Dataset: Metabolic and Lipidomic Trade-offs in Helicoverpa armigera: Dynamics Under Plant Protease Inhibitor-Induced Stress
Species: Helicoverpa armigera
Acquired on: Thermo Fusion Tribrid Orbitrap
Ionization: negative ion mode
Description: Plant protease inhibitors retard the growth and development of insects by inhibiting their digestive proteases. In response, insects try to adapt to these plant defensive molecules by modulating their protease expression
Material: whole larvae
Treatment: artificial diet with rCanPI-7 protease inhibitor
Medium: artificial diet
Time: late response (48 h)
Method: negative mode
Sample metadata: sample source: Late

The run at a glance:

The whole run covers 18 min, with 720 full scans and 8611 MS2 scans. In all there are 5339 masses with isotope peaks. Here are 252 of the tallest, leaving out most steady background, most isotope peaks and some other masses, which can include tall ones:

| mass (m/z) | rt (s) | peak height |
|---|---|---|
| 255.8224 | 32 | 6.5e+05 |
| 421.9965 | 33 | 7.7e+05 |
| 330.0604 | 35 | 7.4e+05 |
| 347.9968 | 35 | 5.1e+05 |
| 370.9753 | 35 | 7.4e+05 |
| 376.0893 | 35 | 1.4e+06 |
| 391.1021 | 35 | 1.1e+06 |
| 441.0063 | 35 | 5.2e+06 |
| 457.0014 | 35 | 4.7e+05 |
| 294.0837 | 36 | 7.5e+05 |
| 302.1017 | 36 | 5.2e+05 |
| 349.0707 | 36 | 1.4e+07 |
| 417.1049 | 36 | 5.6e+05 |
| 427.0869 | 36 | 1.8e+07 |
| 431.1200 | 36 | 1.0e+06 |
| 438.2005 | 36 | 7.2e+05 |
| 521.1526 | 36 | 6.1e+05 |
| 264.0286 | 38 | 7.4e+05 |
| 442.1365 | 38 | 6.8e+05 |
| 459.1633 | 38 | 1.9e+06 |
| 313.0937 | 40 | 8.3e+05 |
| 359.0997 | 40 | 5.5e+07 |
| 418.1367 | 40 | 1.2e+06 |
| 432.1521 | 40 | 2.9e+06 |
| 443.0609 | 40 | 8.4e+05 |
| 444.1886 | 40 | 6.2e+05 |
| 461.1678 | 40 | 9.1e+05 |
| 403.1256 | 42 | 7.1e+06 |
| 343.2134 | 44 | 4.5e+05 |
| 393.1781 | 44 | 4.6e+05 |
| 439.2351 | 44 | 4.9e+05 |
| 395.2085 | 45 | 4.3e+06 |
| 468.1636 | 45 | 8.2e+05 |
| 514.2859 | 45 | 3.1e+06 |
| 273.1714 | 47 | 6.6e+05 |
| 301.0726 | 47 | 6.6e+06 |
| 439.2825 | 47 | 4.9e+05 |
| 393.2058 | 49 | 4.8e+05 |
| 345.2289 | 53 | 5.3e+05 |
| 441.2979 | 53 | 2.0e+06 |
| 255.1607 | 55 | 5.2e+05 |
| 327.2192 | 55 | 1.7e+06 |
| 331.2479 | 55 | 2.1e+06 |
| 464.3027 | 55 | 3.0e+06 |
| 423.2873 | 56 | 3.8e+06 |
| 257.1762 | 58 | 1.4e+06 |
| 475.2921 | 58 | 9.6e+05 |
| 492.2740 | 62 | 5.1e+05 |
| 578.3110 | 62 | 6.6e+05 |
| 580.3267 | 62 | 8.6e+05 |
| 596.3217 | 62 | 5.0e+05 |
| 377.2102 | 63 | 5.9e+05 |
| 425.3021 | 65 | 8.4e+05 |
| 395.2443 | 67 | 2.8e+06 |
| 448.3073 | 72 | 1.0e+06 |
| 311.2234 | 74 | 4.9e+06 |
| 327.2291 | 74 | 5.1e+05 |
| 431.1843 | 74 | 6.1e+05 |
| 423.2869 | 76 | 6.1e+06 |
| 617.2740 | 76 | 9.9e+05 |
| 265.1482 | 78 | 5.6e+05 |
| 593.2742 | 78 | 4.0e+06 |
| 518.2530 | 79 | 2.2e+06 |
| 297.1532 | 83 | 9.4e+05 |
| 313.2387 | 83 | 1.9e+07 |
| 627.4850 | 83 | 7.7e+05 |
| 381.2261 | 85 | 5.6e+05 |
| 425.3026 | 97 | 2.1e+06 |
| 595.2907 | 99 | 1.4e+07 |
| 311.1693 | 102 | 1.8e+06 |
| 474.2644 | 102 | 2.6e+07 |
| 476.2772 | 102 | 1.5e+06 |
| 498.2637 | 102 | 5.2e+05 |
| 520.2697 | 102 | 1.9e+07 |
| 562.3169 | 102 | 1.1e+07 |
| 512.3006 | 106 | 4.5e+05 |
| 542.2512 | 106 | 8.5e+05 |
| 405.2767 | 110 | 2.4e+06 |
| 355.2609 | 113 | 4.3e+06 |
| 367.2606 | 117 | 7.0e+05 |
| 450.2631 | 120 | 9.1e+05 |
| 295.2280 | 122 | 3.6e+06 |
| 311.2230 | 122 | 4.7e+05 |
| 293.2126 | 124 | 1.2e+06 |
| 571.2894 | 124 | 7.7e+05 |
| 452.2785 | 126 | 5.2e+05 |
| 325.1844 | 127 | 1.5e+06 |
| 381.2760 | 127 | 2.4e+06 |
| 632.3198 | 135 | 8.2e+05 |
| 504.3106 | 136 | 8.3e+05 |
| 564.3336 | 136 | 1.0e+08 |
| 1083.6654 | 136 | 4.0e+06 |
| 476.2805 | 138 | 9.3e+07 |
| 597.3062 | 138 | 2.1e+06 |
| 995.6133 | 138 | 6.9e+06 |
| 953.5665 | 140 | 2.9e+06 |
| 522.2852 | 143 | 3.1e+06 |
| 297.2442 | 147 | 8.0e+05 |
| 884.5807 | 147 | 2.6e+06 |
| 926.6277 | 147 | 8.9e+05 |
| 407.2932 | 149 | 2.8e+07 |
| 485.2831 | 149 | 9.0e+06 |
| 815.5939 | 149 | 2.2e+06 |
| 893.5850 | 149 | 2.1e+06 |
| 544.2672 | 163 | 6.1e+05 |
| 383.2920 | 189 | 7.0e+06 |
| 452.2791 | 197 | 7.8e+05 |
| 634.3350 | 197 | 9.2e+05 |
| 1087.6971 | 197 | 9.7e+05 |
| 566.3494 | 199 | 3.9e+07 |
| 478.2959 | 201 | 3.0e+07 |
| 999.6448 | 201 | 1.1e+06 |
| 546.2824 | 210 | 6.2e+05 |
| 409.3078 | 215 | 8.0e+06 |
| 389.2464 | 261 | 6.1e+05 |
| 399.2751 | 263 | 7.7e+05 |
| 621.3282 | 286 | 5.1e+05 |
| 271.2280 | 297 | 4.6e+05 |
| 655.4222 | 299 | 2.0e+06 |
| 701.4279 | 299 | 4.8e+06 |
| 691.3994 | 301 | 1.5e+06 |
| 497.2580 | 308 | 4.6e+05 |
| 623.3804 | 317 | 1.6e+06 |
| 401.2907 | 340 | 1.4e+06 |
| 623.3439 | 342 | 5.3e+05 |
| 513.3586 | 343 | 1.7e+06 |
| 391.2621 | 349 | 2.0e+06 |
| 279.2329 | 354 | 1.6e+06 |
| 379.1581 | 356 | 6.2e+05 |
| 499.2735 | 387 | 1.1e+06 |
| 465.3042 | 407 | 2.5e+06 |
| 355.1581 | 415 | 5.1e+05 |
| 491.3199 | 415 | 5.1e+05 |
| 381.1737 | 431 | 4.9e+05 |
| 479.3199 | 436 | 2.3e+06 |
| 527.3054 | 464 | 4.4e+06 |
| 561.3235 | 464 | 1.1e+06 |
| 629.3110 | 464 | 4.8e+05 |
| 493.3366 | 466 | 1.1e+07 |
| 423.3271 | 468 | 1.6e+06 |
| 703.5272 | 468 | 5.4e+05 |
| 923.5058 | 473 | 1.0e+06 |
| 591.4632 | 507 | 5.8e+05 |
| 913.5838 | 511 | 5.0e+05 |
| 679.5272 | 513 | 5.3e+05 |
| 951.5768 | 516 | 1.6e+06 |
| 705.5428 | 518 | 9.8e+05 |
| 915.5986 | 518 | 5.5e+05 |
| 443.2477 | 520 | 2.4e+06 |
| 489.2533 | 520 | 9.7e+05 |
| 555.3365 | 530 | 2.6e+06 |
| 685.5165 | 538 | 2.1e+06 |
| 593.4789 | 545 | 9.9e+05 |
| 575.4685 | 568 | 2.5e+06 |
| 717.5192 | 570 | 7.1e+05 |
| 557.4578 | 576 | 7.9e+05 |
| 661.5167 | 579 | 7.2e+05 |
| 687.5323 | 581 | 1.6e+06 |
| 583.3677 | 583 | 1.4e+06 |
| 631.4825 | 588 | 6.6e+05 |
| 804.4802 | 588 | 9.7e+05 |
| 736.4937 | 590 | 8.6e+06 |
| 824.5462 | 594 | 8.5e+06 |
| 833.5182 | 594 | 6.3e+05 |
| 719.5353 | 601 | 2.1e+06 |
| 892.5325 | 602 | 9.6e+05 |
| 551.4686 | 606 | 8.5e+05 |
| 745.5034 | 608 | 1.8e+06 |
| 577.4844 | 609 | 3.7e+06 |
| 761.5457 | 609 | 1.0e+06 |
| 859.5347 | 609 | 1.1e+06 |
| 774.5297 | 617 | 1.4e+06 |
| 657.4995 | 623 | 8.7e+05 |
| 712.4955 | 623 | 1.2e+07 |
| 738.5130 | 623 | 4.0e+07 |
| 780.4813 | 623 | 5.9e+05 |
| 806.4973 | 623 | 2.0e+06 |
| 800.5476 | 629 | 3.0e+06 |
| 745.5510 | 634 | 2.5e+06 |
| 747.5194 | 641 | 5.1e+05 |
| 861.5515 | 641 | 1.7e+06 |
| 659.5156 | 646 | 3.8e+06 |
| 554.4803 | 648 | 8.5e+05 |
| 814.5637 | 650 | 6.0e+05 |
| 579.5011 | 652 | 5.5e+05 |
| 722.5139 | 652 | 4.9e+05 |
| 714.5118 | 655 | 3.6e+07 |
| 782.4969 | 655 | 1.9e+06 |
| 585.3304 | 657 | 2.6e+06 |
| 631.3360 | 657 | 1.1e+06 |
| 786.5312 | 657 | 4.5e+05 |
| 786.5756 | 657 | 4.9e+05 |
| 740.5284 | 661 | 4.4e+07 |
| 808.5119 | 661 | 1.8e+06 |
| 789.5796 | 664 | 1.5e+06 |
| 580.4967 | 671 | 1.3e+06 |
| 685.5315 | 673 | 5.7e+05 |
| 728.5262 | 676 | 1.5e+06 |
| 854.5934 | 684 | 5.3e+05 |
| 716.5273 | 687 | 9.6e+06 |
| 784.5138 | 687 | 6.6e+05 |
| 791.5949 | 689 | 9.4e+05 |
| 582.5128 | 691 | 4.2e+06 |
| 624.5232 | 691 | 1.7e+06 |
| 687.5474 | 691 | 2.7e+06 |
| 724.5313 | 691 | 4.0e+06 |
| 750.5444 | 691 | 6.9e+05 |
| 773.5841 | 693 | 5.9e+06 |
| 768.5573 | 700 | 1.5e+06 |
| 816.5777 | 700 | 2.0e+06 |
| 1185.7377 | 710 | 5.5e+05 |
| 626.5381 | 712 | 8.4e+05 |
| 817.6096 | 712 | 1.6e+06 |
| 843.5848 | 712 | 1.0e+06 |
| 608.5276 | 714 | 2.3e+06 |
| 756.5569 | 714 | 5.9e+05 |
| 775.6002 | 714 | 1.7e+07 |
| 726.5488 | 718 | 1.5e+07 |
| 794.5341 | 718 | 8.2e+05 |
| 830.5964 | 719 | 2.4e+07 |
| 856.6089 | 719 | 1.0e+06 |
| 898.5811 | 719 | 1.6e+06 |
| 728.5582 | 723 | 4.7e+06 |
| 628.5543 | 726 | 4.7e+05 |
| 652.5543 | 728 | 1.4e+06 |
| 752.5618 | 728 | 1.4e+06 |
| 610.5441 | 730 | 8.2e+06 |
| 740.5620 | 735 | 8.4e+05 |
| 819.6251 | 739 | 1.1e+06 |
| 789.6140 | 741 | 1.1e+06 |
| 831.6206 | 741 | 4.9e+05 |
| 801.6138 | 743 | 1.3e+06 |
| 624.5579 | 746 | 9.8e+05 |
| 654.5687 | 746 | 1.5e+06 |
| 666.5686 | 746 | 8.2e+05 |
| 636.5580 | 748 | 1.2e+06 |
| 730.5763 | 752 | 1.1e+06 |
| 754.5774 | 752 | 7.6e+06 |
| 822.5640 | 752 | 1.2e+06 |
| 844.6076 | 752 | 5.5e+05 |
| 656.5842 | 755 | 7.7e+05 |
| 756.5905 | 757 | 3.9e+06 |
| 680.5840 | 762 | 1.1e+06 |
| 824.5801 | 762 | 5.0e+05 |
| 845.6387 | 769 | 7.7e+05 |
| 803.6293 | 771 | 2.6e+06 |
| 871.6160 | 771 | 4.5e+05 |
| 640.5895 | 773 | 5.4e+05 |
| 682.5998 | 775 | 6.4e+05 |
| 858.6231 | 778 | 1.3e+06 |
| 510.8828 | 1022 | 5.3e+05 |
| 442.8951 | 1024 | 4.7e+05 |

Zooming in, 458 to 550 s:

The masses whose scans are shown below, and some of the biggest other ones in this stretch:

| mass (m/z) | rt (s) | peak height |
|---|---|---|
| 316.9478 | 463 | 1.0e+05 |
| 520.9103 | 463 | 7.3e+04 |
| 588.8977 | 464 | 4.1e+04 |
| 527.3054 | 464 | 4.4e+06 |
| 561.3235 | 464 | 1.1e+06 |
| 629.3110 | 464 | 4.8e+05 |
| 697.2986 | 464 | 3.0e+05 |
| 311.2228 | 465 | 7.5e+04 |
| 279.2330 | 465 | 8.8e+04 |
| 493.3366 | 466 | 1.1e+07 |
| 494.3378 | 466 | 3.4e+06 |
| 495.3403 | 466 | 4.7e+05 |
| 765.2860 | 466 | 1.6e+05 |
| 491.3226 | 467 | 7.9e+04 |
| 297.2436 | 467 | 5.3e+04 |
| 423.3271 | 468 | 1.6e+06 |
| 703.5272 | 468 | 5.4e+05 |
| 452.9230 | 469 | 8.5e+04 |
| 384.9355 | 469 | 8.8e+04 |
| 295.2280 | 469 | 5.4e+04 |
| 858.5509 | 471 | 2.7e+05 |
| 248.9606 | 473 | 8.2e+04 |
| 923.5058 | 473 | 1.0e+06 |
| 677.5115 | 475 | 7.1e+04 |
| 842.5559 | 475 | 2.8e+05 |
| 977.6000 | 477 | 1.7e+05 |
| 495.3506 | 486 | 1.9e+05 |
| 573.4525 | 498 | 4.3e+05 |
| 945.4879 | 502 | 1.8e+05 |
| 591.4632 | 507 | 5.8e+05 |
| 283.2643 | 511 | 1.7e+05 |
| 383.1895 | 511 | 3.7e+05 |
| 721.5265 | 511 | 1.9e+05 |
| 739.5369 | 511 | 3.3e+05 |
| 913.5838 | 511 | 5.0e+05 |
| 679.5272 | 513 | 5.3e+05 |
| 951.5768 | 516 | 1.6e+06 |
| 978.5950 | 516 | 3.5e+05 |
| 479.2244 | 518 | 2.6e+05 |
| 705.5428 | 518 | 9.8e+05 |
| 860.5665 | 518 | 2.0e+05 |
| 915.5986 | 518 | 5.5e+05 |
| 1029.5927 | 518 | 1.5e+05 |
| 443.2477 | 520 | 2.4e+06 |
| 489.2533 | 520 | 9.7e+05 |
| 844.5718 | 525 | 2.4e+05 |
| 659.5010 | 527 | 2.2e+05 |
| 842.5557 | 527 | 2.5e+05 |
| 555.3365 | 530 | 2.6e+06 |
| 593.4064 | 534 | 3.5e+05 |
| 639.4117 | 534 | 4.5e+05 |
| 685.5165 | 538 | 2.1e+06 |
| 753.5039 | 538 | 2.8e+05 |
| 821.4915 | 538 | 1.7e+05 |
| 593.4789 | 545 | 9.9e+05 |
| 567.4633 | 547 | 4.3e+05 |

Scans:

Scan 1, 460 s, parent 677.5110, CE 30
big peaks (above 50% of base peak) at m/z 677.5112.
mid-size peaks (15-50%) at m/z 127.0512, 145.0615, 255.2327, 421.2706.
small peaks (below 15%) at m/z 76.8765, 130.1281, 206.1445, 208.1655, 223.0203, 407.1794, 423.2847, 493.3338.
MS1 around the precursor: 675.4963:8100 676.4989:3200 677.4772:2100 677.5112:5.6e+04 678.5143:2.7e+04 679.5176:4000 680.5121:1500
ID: Likely formula C39H70N2O7 ([M-H]-, ion C39H69N2O7-). Estimated probability 0.80.
Fragment ions:
  677.5112 precursor
  423.2847 C23H39N2O5-
  421.2706 C23H37N2O5-
  255.2327 C16H31O2-
  145.0615 C5H9N2O3-
  127.0512 C5H7N2O2-

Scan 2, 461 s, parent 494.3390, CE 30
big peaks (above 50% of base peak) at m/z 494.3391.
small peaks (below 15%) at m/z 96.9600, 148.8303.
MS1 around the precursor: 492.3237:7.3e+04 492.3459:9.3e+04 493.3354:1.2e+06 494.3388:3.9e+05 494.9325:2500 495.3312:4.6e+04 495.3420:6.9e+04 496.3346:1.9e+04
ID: Tentatively beta-Sitosteryl sulfate, CCC(CCC(C)C1CCC2C3CC=C4CC(OS(=O)(=O)O)CCC4(C)C3CCC12C)C(C)C or a related isomer (C29H50O4S, [M-H]-). What was isolated is the M+1 isotope of that ion. Estimated probability 0.62.

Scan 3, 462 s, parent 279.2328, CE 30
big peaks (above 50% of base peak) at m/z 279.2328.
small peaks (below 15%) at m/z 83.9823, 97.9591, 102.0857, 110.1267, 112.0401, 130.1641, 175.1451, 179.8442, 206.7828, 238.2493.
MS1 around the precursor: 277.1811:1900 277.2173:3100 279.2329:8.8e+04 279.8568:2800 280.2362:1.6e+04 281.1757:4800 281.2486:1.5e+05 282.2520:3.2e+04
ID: Tentative composition C18H31O2-. May be an in-source fragment.

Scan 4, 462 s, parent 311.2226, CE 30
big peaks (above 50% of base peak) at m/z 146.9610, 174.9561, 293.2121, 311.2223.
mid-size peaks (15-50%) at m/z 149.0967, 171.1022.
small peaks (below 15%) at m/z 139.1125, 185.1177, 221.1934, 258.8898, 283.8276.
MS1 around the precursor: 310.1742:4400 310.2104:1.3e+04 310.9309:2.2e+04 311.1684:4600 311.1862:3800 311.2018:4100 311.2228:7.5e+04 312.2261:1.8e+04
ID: Tentative composition C18H31O4-.

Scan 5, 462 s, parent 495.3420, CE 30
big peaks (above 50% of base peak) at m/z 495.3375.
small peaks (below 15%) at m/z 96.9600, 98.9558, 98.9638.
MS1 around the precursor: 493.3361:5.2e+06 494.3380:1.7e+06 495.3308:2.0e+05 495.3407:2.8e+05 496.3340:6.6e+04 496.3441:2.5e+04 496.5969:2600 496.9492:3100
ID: Tentative composition C29H49O4S-. What was isolated is the M+2 isotope of that ion.

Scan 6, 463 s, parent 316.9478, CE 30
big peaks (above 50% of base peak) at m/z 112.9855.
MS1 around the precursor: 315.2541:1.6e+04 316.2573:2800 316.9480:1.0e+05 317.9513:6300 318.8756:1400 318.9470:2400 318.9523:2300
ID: Reads as inorganic or metal-containing ion. Estimated probability 0.65.

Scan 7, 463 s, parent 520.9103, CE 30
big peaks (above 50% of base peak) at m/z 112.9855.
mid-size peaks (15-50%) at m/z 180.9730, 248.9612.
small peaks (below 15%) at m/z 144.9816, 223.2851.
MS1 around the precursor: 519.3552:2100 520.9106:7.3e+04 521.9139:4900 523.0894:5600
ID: Reads as inorganic or metal-containing ion. Estimated probability 0.80.

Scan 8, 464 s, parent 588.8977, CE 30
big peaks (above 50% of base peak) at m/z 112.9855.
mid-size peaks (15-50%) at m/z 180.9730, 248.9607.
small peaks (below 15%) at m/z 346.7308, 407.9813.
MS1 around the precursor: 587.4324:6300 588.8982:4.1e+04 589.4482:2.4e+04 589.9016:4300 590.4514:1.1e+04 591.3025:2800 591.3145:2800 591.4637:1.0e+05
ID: Reads as inorganic or metal-containing ion. Estimated probability 0.80.

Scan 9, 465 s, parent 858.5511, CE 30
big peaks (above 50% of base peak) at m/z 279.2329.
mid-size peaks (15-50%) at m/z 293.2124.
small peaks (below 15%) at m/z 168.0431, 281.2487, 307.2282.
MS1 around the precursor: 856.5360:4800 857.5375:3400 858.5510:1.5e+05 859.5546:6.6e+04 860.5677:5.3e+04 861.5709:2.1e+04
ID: Tentative composition C45H81NO12P-. This scan alone may not settle the call. Estimated probability 0.77.
Fragment ions:
  307.2282 C19H31O3-
  293.2124 C18H29O3-
  281.2487 C18H33O2-
  279.2329 C18H31O2-
  168.0431 C4H11NO4P-

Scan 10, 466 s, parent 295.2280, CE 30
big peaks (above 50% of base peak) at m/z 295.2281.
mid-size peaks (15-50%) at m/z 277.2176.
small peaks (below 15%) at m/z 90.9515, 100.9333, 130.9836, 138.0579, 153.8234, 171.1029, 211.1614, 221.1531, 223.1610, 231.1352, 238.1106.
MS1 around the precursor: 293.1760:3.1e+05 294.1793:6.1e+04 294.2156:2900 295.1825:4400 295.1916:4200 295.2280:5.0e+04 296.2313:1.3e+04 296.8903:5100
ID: Ion formula C18H31O3-; adduct and structure open.

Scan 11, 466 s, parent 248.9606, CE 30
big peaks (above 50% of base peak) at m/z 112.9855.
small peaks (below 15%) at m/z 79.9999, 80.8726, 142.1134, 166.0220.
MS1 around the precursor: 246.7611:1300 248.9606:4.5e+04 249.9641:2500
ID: Reads as inorganic or metal-containing ion. Estimated probability 0.65.

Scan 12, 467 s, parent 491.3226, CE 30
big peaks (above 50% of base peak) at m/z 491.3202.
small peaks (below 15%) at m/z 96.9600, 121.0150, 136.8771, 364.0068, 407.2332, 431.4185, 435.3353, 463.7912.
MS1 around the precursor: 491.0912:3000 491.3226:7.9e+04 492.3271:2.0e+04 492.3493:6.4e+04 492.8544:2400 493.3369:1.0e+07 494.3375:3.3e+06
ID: Tentatively CCC(C=CC(C)C1CCC2C3CC=C4CC(OS(=O)(=O)O)CCC4(C)C3CCC12C)C(C)C or a related isomer (C29H48O4S, [M-H]-). Estimated probability 0.57.
Possible structures for C29H48O4S [M-H]- (probability):
  20% CCC(C=CC(C)C1CCC2C3CC=C4CC(OS(=O)(=O)O)CCC4(C)C3CCC12C)C(C)C
  10% Hymenosulfate, CC(=CC(C)C1CCC2C3CC=C4CC(OS(=O)(=O)O)CCC4(C)C3CCC12C)C(C)C(C)C
  9% C=C(C)C(C)C(C)CC(C)C1CCC2C3CC=C4CC(OS(=O)(=O)O)CCC4(C)C3CCC12C
  61% something else
Fragment ions:
  491.3202 precursor
  96.9600 HO4S-

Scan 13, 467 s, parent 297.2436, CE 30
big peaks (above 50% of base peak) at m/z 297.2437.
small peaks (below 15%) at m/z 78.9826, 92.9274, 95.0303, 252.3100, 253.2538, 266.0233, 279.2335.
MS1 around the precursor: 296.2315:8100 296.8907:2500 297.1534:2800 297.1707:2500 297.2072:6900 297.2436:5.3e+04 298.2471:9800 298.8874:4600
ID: Ion formula C18H33O3-; adduct and structure open.

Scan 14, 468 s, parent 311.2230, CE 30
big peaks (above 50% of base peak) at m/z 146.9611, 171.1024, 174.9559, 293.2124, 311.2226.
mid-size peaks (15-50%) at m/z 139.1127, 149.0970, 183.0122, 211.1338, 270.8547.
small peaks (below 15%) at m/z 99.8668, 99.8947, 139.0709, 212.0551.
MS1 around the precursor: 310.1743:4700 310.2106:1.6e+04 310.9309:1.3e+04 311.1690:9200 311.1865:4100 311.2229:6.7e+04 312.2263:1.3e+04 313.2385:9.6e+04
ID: Tentative composition C18H31O4-.

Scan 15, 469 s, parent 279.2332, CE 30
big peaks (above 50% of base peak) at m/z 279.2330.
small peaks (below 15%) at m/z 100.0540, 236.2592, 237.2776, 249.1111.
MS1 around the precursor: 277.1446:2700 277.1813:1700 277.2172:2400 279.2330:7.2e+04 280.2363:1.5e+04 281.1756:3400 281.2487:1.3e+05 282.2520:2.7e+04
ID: Tentative composition C18H31O2-. May be an in-source fragment.

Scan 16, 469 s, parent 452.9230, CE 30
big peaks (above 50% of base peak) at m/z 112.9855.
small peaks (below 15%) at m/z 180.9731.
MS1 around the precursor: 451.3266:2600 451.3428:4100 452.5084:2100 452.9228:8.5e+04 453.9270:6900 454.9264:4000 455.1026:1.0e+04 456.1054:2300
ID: Reads as salt cluster ion (C7H7O14Na6-). Estimated probability 0.96.

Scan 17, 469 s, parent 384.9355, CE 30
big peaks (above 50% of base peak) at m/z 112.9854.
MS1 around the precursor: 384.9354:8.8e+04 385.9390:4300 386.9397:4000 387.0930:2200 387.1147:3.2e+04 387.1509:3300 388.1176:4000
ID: Reads as salt cluster ion (C6O6F9Na2-). Estimated probability 0.94.

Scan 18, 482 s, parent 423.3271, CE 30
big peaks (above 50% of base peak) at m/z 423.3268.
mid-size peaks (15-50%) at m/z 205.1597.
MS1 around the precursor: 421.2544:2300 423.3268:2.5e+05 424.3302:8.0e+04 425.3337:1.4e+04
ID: Likely formula C29H44O2 ([M-H]-, ion C29H43O2-). Estimated probability 0.91. Likely class: Benzene and substituted derivatives.
Possible structures for C29H44O2 [M-H]- (probability):
  14% CC(C)(C)c1cc(Cc2cc(C(C)(C)C)cc(C(C)(C)C)c2O)c(O)c(C(C)(C)C)c1
  6% CC(C)(C)CC(C)(C)c1ccc(O)c(Cc2cc(C(C)(C)CC(C)(C)C)ccc2O)c1
  6% CCCCCCCc1cc(C)cc(Cc2cc(C)cc(CCCCCCC)c2O)c1O
  5% 2-[(2-hydroxy-4-octylphenyl)methyl]-5-octylphenol, CCCCCCCCc1ccc(Cc2ccc(CCCCCCCC)cc2O)c(O)c1
  69% something else
Fragment ions:
  423.3268 precursor
  205.1597 C14H21O-

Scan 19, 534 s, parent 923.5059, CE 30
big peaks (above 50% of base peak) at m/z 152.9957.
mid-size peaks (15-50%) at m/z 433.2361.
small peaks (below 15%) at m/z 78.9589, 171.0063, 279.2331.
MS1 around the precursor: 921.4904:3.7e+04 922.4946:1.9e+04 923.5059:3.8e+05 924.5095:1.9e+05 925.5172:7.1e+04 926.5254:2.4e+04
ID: Level 3: C45H82O15P2 | [M-H]- | *OCC(O)COP(=O)(O)OCC(O)COP(=O)(O)OCC(O)CO* with * = 2 chains, 36:4 in total or isomer.
Fragment ions:
  279.2331 C18H31O2-
  171.0063 C3H8O6P-
  152.9957 C3H6O5P-
  78.9589 O3P-

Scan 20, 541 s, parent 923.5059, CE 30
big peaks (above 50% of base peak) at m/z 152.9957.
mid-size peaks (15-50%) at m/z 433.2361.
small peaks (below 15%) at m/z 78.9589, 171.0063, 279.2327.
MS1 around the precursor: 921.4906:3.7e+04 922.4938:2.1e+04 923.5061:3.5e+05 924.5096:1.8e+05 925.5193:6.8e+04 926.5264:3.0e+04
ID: [M-H]- of C45H82O15P2. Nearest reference: *OCC(O)COP(=O)(O)OCC(O)COP(=O)(O)OCC(O)CO* with * = 2 chains, 36:4 in total; the fit is partial. Only the total of carbons and double bonds is known.
Fragment ions:
  279.2327 C18H31O2-
  171.0063 C3H8O6P-
  152.9957 C3H6O5P-
  78.9589 O3P-

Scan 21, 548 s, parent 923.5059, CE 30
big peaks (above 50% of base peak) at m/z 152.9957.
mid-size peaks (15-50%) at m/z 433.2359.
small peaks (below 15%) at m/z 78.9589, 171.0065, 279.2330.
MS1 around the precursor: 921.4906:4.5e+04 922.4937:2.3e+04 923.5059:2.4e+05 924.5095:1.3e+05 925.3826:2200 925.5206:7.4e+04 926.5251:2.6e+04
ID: DLCL 36:4, CCCCCC=CC=CCCCCCCCCC(=O)OCC(O)COP(=O)(O)OCC(O)COP(=O)(O)OCC(O)COC(=O)CCCCCCCCC=CC=CCCCCC or a close isomer (C45H82O15P2, [M-H]-). Estimated probability 0.99. Likely class: Glycerophospholipids.
Possible structures for C45H82O15P2 [M-H]- (probability):
  42% DLCL 36:4, CCCCCC=CC=CCCCCCCCCC(=O)OCC(O)COP(=O)(O)OCC(O)COP(=O)(O)OCC(O)COC(=O)CCCCCCCCC=CC=CCCCCC
  58% something else
Fragment ions:
  279.2330 C18H31O2-
  171.0065 C3H8O6P-
  152.9957 C3H6O5P-
  78.9589 O3P-

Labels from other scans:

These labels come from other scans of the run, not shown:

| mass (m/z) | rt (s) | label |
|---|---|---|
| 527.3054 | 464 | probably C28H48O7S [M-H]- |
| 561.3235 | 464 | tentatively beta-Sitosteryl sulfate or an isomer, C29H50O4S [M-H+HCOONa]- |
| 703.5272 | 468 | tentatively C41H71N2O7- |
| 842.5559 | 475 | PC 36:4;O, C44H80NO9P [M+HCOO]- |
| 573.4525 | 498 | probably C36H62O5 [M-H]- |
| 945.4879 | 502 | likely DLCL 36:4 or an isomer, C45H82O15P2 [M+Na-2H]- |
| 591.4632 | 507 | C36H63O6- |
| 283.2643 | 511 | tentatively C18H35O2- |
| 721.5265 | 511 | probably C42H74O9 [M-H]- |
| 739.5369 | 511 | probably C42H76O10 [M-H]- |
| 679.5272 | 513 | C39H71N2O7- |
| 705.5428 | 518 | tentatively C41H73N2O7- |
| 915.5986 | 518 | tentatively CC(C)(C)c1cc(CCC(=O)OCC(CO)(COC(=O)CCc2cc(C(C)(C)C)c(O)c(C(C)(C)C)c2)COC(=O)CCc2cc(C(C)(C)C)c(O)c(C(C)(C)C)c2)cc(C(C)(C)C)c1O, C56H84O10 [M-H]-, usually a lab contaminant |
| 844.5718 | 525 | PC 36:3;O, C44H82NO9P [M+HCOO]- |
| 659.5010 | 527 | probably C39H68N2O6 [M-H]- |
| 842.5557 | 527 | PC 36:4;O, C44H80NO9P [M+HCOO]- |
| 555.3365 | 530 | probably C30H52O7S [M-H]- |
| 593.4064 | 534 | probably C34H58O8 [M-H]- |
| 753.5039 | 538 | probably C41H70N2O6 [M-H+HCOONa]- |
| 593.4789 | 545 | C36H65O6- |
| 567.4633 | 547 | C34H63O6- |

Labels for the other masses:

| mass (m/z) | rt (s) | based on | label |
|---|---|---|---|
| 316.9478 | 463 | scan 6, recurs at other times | probably an inorganic or metal-containing ion (perhaps background, or a peak's tail) |
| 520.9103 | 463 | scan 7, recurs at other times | probably an inorganic or metal-containing ion (perhaps background, or a peak's tail) |
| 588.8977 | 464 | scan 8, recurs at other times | probably an inorganic or metal-containing ion (perhaps background, or a peak's tail) |
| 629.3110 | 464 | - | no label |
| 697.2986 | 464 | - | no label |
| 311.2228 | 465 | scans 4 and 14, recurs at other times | tentatively C18H31O4- (perhaps background, or a peak's tail) |
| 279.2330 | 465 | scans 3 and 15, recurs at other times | tentatively C18H31O2- (perhaps background, or a peak's tail) |
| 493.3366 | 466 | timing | probably [M-H]- of the molecule that gives 561.3235 (tentatively beta-Sitosteryl sulfate or an isomer) |
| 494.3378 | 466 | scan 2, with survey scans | probably an isotope peak of 493.3366 |
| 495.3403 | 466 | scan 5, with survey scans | probably an isotope peak of 493.3366 |
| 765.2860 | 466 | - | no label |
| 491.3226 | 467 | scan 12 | tentatively CCC(C=CC(C)C1CCC2C3CC=C4CC(OS(=O)(=O)O)CCC4(C)C3CCC12C)C(C)C or an isomer, C29H48O4S [M-H]- |
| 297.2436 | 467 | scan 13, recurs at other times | probably C18H33O3- (perhaps background, or a peak's tail) |
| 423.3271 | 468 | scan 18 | probably C29H44O2 [M-H]- |
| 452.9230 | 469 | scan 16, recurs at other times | probably a salt cluster ion (perhaps background, or a peak's tail) |
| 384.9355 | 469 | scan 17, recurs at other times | probably a salt cluster ion (perhaps background, or a peak's tail) |
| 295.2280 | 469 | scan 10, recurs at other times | probably C18H31O3- (perhaps background, or a peak's tail) |
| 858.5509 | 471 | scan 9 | tentatively C45H81NO12P- |
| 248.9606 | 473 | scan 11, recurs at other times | probably an inorganic or metal-containing ion (perhaps background, or a peak's tail) |
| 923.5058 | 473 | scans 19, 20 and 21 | DLCL 36:4 or an isomer, C45H82O15P2 [M-H]- |
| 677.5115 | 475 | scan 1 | probably C39H70N2O7 [M-H]- |
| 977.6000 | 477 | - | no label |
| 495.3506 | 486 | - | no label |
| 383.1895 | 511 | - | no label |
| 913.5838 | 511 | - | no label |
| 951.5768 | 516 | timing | probably [M+Cl]- of the molecule that gives 915.5986 (C56H84O10), usually a lab contaminant |
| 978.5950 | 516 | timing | probably [M+NO3]- of the molecule that gives 915.5986 (C56H84O10), usually a lab contaminant |
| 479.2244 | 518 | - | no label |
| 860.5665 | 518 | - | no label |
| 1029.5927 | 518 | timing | probably [M+CF3COO]- of the molecule that gives 915.5986 (C56H84O10), usually a lab contaminant |
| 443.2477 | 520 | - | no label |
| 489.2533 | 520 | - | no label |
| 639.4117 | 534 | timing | probably [M+HCOO]- of the molecule that gives 593.4064 (C34H58O8) |
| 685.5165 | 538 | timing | probably [M-H]- of the molecule that gives 753.5039 (C41H70N2O6) |
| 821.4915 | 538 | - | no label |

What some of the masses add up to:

- At 464 s, 2 masses probably come from one molecule, tentatively beta-Sitosteryl sulfate or an isomer (C29H50O4S): 561.3235 [M-H+HCOONa]- and 493.3366 [M-H]-.
- At 518 s, 4 masses probably come from one molecule, tentatively CC(C)(C)c1cc(CCC(=O)OCC(CO)(COC(=O)CCc2cc(C(C)(C)C)c(O)c(C(C)(C)C)c2)COC(=O)CCc2cc(C(C)(C)C)c(O)c(C(C)(C)C)c2)cc(C(C)(C)C)c1O (C56H84O10), usually a lab contaminant: 915.5986 [M-H]-, 951.5768 [M+Cl]-, 978.5950 [M+NO3]- and 1029.5927 [M+CF3COO]-.
- At 534 s, 2 masses probably come from one molecule, C34H58O8: 593.4064 [M-H]- and 639.4117 [M+HCOO]-.
- At 538 s, 2 masses probably come from one molecule, C41H70N2O6: 753.5039 [M-H+HCOONa]- and 685.5165 [M-H]-.